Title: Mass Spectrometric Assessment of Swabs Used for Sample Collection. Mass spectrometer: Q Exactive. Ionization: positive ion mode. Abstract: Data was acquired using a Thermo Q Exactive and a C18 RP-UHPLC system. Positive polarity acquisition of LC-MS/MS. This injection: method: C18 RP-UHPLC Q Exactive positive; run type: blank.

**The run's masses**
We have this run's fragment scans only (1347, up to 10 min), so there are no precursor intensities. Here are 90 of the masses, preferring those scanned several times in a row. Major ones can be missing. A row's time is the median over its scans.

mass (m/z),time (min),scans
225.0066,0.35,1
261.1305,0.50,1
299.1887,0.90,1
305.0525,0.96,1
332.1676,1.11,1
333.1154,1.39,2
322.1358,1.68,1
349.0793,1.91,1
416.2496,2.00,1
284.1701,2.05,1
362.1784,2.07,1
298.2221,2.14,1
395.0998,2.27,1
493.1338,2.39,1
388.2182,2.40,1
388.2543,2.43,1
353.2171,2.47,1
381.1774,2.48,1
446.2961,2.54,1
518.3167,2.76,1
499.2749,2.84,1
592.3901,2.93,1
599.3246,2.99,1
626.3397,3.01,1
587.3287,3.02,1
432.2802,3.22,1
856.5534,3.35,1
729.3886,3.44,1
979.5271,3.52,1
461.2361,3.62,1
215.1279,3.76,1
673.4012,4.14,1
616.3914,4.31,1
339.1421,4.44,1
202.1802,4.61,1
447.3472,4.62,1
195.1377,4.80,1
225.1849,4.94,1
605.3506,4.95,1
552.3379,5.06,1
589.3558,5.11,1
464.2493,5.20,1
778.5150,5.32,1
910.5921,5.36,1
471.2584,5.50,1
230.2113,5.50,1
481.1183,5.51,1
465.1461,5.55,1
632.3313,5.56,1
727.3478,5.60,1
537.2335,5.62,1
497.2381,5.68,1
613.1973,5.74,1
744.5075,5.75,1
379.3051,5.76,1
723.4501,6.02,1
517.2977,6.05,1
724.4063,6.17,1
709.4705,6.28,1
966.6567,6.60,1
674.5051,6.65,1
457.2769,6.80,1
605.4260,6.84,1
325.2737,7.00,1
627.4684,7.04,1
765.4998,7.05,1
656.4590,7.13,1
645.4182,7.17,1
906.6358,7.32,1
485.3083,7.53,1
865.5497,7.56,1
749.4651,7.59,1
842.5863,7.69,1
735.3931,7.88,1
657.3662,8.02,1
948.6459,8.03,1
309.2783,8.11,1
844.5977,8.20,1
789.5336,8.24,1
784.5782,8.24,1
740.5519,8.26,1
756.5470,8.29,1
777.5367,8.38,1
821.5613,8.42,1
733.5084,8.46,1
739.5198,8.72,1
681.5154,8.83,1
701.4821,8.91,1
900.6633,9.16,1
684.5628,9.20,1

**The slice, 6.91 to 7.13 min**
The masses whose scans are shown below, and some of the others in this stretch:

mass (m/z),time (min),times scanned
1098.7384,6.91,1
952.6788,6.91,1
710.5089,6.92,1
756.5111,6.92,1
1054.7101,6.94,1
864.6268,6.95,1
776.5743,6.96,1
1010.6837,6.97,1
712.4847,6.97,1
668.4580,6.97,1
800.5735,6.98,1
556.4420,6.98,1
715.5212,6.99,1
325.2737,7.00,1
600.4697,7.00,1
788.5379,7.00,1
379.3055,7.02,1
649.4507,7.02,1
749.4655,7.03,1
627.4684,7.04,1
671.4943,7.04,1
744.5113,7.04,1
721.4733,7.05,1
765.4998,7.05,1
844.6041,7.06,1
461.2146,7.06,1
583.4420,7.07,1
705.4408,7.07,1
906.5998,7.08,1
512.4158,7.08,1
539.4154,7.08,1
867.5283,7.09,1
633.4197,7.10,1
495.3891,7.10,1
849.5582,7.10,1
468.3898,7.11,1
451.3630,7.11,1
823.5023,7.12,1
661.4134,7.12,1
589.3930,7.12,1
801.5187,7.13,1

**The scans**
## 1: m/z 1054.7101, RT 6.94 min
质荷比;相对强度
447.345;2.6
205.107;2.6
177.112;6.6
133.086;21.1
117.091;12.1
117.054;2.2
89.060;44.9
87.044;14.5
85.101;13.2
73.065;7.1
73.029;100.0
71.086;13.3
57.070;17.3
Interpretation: Fragments with one fitting formula: 117.091 C6H13O2+, 89.060 C4H9O2+, 87.044 C4H7O2+, 85.101 C6H13+, 73.065 C4H9O+, 73.029 C3H5O2+, 71.086 C5H11+, 57.070 C4H9+.

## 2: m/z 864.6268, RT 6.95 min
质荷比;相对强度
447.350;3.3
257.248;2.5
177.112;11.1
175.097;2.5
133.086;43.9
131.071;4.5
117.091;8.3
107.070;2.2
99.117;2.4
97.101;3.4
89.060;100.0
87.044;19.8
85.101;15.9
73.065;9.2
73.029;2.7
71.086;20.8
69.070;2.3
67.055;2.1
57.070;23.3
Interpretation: Ion C42H90NO16+, likely [M+NH4]+ of C42H86O16; structure open. Estimated probability 0.91.
Peak formulas, by exact mass:
- 131.071: C6H11O3+
- 117.091: C6H13O2+
- 89.060: C4H9O2+
- 87.044: C4H7O2+
- 85.101: C6H13+
- 73.065: C4H9O+
- 71.086: C5H11+
- 57.070: C4H9+

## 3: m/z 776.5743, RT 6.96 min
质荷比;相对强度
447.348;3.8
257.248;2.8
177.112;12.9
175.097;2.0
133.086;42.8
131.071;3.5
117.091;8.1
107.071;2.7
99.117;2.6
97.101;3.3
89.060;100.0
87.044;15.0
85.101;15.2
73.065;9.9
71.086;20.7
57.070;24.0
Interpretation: Ion C38H82NO14+, likely [M+NH4]+ of C38H78O14; structure open. Estimated probability 0.93.
Peak formulas, by exact mass:
- 117.091: C6H13O2+
- 89.060: C4H9O2+
- 87.044: C4H7O2+
- 85.101: C6H13+
- 73.065: C4H9O+
- 71.086: C5H11+
- 57.070: C4H9+
Candidates for C38H78O14 [M+NH4]+, with the chance of each:
- CCCCCCCCCCCCOCCOCCOCCOCCOCCOCCOCCOCCOCCOCCOCCOCCOCCO (0.47)
- not listed (0.53)

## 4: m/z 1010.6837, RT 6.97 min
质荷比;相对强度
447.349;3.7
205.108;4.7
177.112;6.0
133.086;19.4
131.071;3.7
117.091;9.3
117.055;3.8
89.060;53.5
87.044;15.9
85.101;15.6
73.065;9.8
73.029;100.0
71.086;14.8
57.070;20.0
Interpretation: Fragments with one fitting formula: 117.091 C6H13O2+, 89.060 C4H9O2+, 87.044 C4H7O2+, 85.101 C6H13+, 73.065 C4H9O+, 73.029 C3H5O2+, 71.086 C5H11+, 57.070 C4H9+.

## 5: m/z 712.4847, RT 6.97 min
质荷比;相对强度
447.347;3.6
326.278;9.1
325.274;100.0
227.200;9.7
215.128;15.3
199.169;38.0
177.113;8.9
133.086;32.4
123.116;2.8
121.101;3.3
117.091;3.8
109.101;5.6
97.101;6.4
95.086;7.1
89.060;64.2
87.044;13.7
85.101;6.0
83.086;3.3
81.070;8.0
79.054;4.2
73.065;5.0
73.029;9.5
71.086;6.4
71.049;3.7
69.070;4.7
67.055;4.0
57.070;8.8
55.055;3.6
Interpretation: Best ion formula, uncertain: C35H70NO13+. Estimated probability 0.68.
Peak formulas, by exact mass:
- 325.274: C20H37O3+
- 227.200: C14H27O2+
- 215.128: C11H19O4+
- 199.169: C12H23O2+
- 109.101: C8H13+
- 97.101: C7H13+
- 95.086: C7H11+
- 89.060: C4H9O2+
- 87.044: C4H7O2+
- 85.101: C6H13+
- 81.070: C6H9+
- 79.054: C6H7+
- 73.065: C4H9O+
- 73.029: C3H5O2+
- 71.086: C5H11+
- 69.070: C5H9+
- 57.070: C4H9+
Candidates for C35H66O13 [M+NH4]+, with the chance of each:
- CCCCCCCCCC(=O)OCCOCCOCCOCCOCCOCCOCCOCCOC(=O)CCCCCCCC(=O)O (in silico) (0.14)
- C=CC(=O)OCCOCCOCCOCCOCCOCCOCCOCCOCCOCCOC(=O)CCCCCCCCCCC (0.03)
- not listed (0.83)

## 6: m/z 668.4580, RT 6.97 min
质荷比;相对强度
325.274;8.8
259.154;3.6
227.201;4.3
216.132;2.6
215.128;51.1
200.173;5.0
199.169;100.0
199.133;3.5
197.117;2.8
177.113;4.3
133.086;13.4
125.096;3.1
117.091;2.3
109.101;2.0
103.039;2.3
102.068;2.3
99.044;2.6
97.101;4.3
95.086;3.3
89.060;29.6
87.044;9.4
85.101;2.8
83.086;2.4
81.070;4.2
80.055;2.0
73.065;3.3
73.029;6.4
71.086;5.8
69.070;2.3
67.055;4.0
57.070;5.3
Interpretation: Ion C33H66NO12+, likely [M+NH4]+ of C33H62O12; structure open. Estimated probability 1.00.
Peak formulas, by exact mass:
- 325.274: C20H37O3+
- 227.201: C14H27O2+
- 215.128: C11H19O4+
- 199.169: C12H23O2+
- 97.101: C7H13+
- 89.060: C4H9O2+
- 87.044: C4H7O2+
- 81.070: C6H9+
- 73.029: C3H5O2+
- 71.086: C5H11+
- 67.055: C5H7+
- 57.070: C4H9+
Candidates for C33H62O12 [M+NH4]+, with the chance of each:
- CCCCCCCCCC(=O)OCCOCCOCCOCCOCCOCCOCCOC(=O)CCCCCCCC(=O)O (in silico) (0.12)
- C#CCOCCOCCOCCOCCOCCOCCOCCOCCOCCOCCOC(=O)CCCCCCCCC (0.04)
- not listed (0.84)

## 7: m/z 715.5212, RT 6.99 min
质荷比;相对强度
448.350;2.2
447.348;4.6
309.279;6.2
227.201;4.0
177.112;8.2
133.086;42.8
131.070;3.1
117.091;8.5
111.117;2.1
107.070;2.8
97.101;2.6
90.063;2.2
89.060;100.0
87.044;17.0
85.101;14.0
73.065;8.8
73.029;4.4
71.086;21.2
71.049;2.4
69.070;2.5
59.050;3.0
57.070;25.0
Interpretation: Ion C36H75O13+, likely [M+H]+ of C36H74O13; structure open. Estimated probability 0.95.
Peak formulas, by exact mass:
- 309.279: C20H37O2+
- 117.091: C6H13O2+
- 89.060: C4H9O2+
- 87.044: C4H7O2+
- 85.101: C6H13+
- 73.065: C4H9O+
- 73.029: C3H5O2+
- 71.086: C5H11+
- 57.070: C4H9+
Candidates for C36H74O13 [M+H]+, with the chance of each:
- CCCCCCCCCCCCOCCOCCOCCOCCOCCOCCOCCOCCOCCOCCOCCOCCO (0.49)
- not listed (0.51)

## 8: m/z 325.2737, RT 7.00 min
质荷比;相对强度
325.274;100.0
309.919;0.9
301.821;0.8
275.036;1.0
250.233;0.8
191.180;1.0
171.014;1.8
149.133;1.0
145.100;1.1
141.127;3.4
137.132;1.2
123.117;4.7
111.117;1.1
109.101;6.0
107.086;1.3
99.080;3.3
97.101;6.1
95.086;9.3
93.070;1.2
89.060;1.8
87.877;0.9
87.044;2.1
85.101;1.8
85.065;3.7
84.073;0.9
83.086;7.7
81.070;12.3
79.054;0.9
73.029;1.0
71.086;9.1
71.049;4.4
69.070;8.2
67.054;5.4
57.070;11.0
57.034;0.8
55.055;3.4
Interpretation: Ion formula C20H37O3+; adduct and structure open. Estimated probability 0.95.
Peak formulas, by exact mass:
- 325.274: precursor
- 191.180: C14H23+
- 149.133: C11H17+
- 141.127: C9H17O+
- 137.132: C10H17+
- 123.117: C9H15+
- 111.117: C8H15+
- 109.101: C8H13+
- 107.086: C8H11+
- 99.080: C6H11O+
- 97.101: C7H13+
- 95.086: C7H11+
- 93.070: C7H9+
- 87.044: C4H7O2+
- 85.101: C6H13+
- 85.065: C5H9O+
- 83.086: C6H11+
- 81.070: C6H9+
- 79.054: C6H7+
- 73.029: C3H5O2+
- 71.086: C5H11+
- 71.049: C4H7O+
- 69.070: C5H9+
- 67.054: C5H7+
- 57.070: C4H9+
- 57.034: C3H5O+
- 55.055: C4H7+

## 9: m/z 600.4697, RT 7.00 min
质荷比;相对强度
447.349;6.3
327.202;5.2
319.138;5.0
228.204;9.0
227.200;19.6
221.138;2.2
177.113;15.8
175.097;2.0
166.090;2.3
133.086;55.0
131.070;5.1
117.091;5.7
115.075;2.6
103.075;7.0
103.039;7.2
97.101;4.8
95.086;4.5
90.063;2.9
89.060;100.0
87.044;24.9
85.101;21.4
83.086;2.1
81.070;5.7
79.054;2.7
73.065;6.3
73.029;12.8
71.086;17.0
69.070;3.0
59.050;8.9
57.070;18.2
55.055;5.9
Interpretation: Level 3: C30H62O10 | [M+NH4]+ | Polidocanol or isomer | CCCCCCCCCCCCOCCOCCOCCOCCOCCOCCOCCOCCOCCO Chain, branch and double-bond positions are not determined.
Peak formulas, by exact mass:
- 175.097: C8H15O4+
- 131.070: C6H11O3+
- 117.091: C6H13O2+
- 97.101: C7H13+
- 89.060: C4H9O2+
- 87.044: C4H7O2+
- 85.101: C6H13+
- 83.086: C6H11+
- 73.065: C4H9O+
- 71.086: C5H11+
- 69.070: C5H9+
- 57.070: C4H9+
- 55.055: C4H7+

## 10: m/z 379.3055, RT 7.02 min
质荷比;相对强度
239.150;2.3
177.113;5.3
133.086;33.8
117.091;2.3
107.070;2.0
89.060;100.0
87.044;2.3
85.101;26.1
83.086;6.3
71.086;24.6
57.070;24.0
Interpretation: Ion formula C20H43O6+; adduct and structure open. Estimated probability 1.00. Likely class: Organooxygen compounds.
Peak formulas, by exact mass:
- 89.060: C4H9O2+
- 85.101: C6H13+
- 83.086: C6H11+
- 71.086: C5H11+
- 57.070: C4H9+

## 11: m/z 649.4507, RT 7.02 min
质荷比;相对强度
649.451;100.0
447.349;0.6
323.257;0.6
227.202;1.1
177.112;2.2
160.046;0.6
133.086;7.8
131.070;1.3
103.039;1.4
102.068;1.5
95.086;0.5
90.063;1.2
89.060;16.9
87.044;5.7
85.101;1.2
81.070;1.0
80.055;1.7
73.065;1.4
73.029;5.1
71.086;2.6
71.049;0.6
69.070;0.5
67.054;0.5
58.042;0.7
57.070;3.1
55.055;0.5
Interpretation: [M+Na]+ of C32H66O11; a weak lead is CCCCCCCCCCCCOCCOCCOCCOCCOCCOCCOCCOCCOCCOCCO or something close to it. This ion alone may not settle the call. Estimated probability 0.51.
Peak formulas, by exact mass:
- 649.451: precursor
- 131.070: C6H11O3+
- 103.039: C4H7O3+
- 89.060: C4H9O2+
- 87.044: C4H7O2+
- 85.101: C6H13+
- 81.070: C6H9+
- 73.065: C4H9O+
- 73.029: C3H5O2+
- 71.086: C5H11+
- 57.070: C4H9+

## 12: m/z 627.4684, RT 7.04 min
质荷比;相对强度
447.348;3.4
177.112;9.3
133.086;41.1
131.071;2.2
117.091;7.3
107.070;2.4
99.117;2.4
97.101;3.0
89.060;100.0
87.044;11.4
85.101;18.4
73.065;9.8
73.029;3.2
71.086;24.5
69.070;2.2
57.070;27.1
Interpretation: Comes out with scan 11, and the two masses fit one molecule, C32H66O11, as [M+Na]+ there and [M+H]+ here. [M+H]+ of C32H66O11; a weak lead is CCCCCCCCCCCCOCCOCCOCCOCCOCCOCCOCCOCCOCCOCCO or something close to it. Estimated probability 0.54.
Peak formulas, by exact mass:
- 117.091: C6H13O2+
- 89.060: C4H9O2+
- 87.044: C4H7O2+
- 85.101: C6H13+
- 73.065: C4H9O+
- 71.086: C5H11+
- 57.070: C4H9+

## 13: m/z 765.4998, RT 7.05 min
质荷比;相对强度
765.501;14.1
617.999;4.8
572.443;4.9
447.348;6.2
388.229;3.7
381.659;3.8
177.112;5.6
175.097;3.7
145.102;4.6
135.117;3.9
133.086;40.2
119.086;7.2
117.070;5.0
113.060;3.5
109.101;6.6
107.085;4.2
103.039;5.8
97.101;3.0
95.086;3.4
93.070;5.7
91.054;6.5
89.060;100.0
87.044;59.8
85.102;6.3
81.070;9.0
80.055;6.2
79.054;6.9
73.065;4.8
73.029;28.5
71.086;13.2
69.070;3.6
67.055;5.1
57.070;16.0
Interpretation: Fragments with one fitting formula: 119.086 C9H11+, 109.101 C8H13+, 103.039 C4H7O3+, 93.070 C7H9+, 91.054 C7H7+, 89.060 C4H9O2+, 87.044 C4H7O2+, 85.102 C6H13+, 81.070 C6H9+, 79.054 C6H7+, 73.029 C3H5O2+, 71.086 C5H11+, 67.055 C5H7+, 57.070 C4H9+.

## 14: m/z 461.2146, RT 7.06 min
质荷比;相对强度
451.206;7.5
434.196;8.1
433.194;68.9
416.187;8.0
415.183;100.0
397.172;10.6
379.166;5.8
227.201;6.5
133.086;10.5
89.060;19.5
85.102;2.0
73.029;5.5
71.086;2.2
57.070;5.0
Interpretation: Fragments with one fitting formula: 89.060 C4H9O2+, 73.029 C3H5O2+.

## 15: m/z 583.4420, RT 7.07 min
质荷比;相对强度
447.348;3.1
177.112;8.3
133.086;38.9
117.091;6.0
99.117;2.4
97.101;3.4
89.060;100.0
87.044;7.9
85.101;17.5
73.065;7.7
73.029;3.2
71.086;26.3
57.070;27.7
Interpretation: Elutes with scan 9, and the two masses fit one molecule, C30H62O10, as [M+NH4]+ there and [M+H]+ here. [M+H]+ of C30H62O10; probably Polidocanol, CCCCCCCCCCCCOCCOCCOCCOCCOCCOCCOCCOCCOCCO or a near isomer. Estimated probability 0.87.
Peak formulas, by exact mass:
- 117.091: C6H13O2+
- 89.060: C4H9O2+
- 87.044: C4H7O2+
- 85.101: C6H13+
- 73.065: C4H9O+
- 71.086: C5H11+
- 57.070: C4H9+

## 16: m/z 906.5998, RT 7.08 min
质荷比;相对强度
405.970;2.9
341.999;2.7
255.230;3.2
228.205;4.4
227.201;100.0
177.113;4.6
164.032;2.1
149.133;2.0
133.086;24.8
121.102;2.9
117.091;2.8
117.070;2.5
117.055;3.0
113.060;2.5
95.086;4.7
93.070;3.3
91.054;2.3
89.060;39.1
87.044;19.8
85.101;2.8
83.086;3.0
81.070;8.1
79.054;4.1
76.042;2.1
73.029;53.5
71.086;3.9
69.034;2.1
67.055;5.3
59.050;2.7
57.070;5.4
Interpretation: Fragments with one fitting formula: 89.060 C4H9O2+, 87.044 C4H7O2+, 81.070 C6H9+, 73.029 C3H5O2+, 67.055 C5H7+, 57.070 C4H9+.

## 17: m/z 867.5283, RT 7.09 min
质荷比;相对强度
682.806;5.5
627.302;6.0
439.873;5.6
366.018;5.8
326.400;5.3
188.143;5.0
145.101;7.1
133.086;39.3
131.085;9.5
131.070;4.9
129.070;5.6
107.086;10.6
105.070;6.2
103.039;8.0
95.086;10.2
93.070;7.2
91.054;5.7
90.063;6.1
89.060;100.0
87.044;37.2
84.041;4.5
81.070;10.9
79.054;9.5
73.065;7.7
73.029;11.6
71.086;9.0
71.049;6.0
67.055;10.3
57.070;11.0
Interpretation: Fragments with one fitting formula: 145.101 C11H13+, 131.085 C10H11+, 129.070 C10H9+, 107.086 C8H11+, 105.070 C8H9+, 103.039 C4H7O3+, 95.086 C7H11+, 93.070 C7H9+, 91.054 C7H7+, 89.060 C4H9O2+, 87.044 C4H7O2+, 81.070 C6H9+, 79.054 C6H7+, 73.065 C4H9O+, 73.029 C3H5O2+, 71.086 C5H11+, 71.049 C4H7O+, 67.055 C5H7+, 57.070 C4H9+.

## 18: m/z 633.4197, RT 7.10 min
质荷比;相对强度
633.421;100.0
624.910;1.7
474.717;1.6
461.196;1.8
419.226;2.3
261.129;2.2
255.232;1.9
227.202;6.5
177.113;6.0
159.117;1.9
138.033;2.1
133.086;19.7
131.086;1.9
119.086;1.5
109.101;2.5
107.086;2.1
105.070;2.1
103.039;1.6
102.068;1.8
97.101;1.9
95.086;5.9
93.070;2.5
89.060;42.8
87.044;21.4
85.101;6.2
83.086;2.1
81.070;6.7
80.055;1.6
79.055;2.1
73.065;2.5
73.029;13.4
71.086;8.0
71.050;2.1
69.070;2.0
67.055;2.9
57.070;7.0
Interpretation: Ion C31H62NaO11+, likely [M+Na]+ of C31H62O11; structure open. This ion alone may not settle the call. Estimated probability 0.79.
Peak formulas, by exact mass:
- 633.421: precursor
- 419.226: C18H36NaO9+
- 255.232: C16H31O2+
- 159.117: C12H15+
- 131.086: C10H11+
- 109.101: C8H13+
- 107.086: C8H11+
- 105.070: C8H9+
- 97.101: C7H13+
- 95.086: C7H11+
- 93.070: C7H9+
- 89.060: C4H9O2+
- 87.044: C4H7O2+
- 85.101: C6H13+
- 83.086: C6H11+
- 81.070: C6H9+
- 79.055: C6H7+
- 73.065: C4H9O+
- 73.029: C3H5O2+
- 71.086: C5H11+
- 71.050: C4H7O+
- 69.070: C5H9+
- 67.055: C5H7+
- 57.070: C4H9+

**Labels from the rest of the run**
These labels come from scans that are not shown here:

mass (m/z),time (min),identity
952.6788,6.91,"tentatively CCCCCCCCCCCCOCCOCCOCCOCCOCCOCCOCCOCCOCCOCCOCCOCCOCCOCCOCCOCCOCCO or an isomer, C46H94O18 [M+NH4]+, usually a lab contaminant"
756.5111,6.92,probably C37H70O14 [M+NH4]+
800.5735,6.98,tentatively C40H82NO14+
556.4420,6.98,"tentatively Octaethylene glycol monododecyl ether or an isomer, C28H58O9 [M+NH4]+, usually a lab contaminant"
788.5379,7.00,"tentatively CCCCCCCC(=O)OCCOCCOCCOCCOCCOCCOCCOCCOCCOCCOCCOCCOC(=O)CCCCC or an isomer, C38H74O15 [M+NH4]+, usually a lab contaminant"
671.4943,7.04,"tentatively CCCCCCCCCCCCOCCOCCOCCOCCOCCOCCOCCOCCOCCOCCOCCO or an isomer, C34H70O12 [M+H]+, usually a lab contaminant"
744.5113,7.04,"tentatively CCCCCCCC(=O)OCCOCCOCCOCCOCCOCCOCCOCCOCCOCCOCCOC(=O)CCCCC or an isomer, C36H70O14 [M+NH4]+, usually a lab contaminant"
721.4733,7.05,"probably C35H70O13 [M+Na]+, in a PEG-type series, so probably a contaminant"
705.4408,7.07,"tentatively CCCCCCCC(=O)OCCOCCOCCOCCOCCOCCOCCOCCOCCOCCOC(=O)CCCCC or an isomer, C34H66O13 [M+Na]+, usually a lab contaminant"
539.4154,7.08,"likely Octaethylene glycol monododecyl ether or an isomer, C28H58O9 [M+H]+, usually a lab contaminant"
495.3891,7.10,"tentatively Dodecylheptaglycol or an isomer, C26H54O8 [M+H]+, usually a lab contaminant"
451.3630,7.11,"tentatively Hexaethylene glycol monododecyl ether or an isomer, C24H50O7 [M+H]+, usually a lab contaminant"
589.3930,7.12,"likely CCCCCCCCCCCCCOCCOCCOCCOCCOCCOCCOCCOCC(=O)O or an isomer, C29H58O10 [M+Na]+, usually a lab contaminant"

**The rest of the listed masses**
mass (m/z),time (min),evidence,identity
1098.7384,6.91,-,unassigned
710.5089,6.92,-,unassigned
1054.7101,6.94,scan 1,unassigned
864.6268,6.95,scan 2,probably C42H86O16 [M+NH4]+
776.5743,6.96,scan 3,probably C38H78O14 [M+NH4]+
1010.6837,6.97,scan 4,unassigned
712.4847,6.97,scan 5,tentatively C35H70NO13+
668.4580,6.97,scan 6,probably C33H62O12 [M+NH4]+
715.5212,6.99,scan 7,"probably C36H74O13 [M+H]+, in a PEG-type series, so probably a contaminant"
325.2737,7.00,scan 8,C20H37O3+
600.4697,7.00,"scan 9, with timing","probably [M+NH4]+ of the molecule that gives 583.4420 (likely Polidocanol or an isomer), usually a lab contaminant"
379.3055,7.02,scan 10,C20H43O6+
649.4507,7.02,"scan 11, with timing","probably [M+Na]+ of the molecule that gives 627.4684 (tentatively CCCCCCCCCCCCOCCOCCOCCOCCOCCOCCOCCOCCOCCOCCO or an isomer), usually a lab contaminant"
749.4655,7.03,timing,"probably [M+Na]+ of the molecule that gives 744.5113 (C36H70O14), usually a lab contaminant"
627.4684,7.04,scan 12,"tentatively CCCCCCCCCCCCOCCOCCOCCOCCOCCOCCOCCOCCOCCOCCO or an isomer, C32H66O11 [M+H]+, usually a lab contaminant"
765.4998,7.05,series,"probably a PEG-type polymer or detergent, in a series 44.026 Da apart in neutral mass"
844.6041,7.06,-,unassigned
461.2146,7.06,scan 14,unassigned
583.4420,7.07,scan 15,"likely Polidocanol or an isomer, C30H62O10 [M+H]+, usually a lab contaminant"
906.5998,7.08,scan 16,unassigned
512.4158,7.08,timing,"probably [M+NH4]+ of the molecule that gives 495.3891 (tentatively Dodecylheptaglycol or an isomer), usually a lab contaminant"
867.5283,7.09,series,"probably a PEG-type polymer or detergent, in a series 44.026 Da apart in neutral mass"
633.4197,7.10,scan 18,"probably C31H62O11 [M+Na]+, in a PEG-type series, so probably a contaminant"
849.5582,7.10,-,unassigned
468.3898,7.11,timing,"probably [M+NH4]+ of the molecule that gives 451.3630 (tentatively Hexaethylene glycol monododecyl ether or an isomer), usually a lab contaminant"
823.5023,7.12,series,"probably a PEG-type polymer or detergent, in a series 44.026 Da apart in neutral mass"
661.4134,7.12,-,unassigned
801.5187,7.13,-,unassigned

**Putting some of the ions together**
- At 7.04 min, 2 masses probably come from one molecule, tentatively CCCCCCCCCCCCOCCOCCOCCOCCOCCOCCOCCOCCOCCOCCO or an isomer (C32H66O11), usually a lab contaminant: 627.4684 [M+H]+ and 649.4507 [M+Na]+.
- At 7.04 min, 2 masses probably come from one molecule, tentatively CCCCCCCC(=O)OCCOCCOCCOCCOCCOCCOCCOCCOCCOCCOCCOC(=O)CCCCC or an isomer (C36H70O14), usually a lab contaminant: 744.5113 [M+NH4]+ and 749.4655 [M+Na]+.
- At 7.07 min, 2 masses probably come from one molecule, likely Polidocanol or an isomer (C30H62O10), usually a lab contaminant: 583.4420 [M+H]+ and 600.4697 [M+NH4]+.
- At 7.10 min, 2 masses probably come from one molecule, tentatively Dodecylheptaglycol or an isomer (C26H54O8), usually a lab contaminant: 495.3891 [M+H]+ and 512.4158 [M+NH4]+.
- At 7.11 min, 2 masses probably come from one molecule, tentatively Hexaethylene glycol monododecyl ether or an isomer (C24H50O7), usually a lab contaminant: 451.3630 [M+H]+ and 468.3898 [M+NH4]+.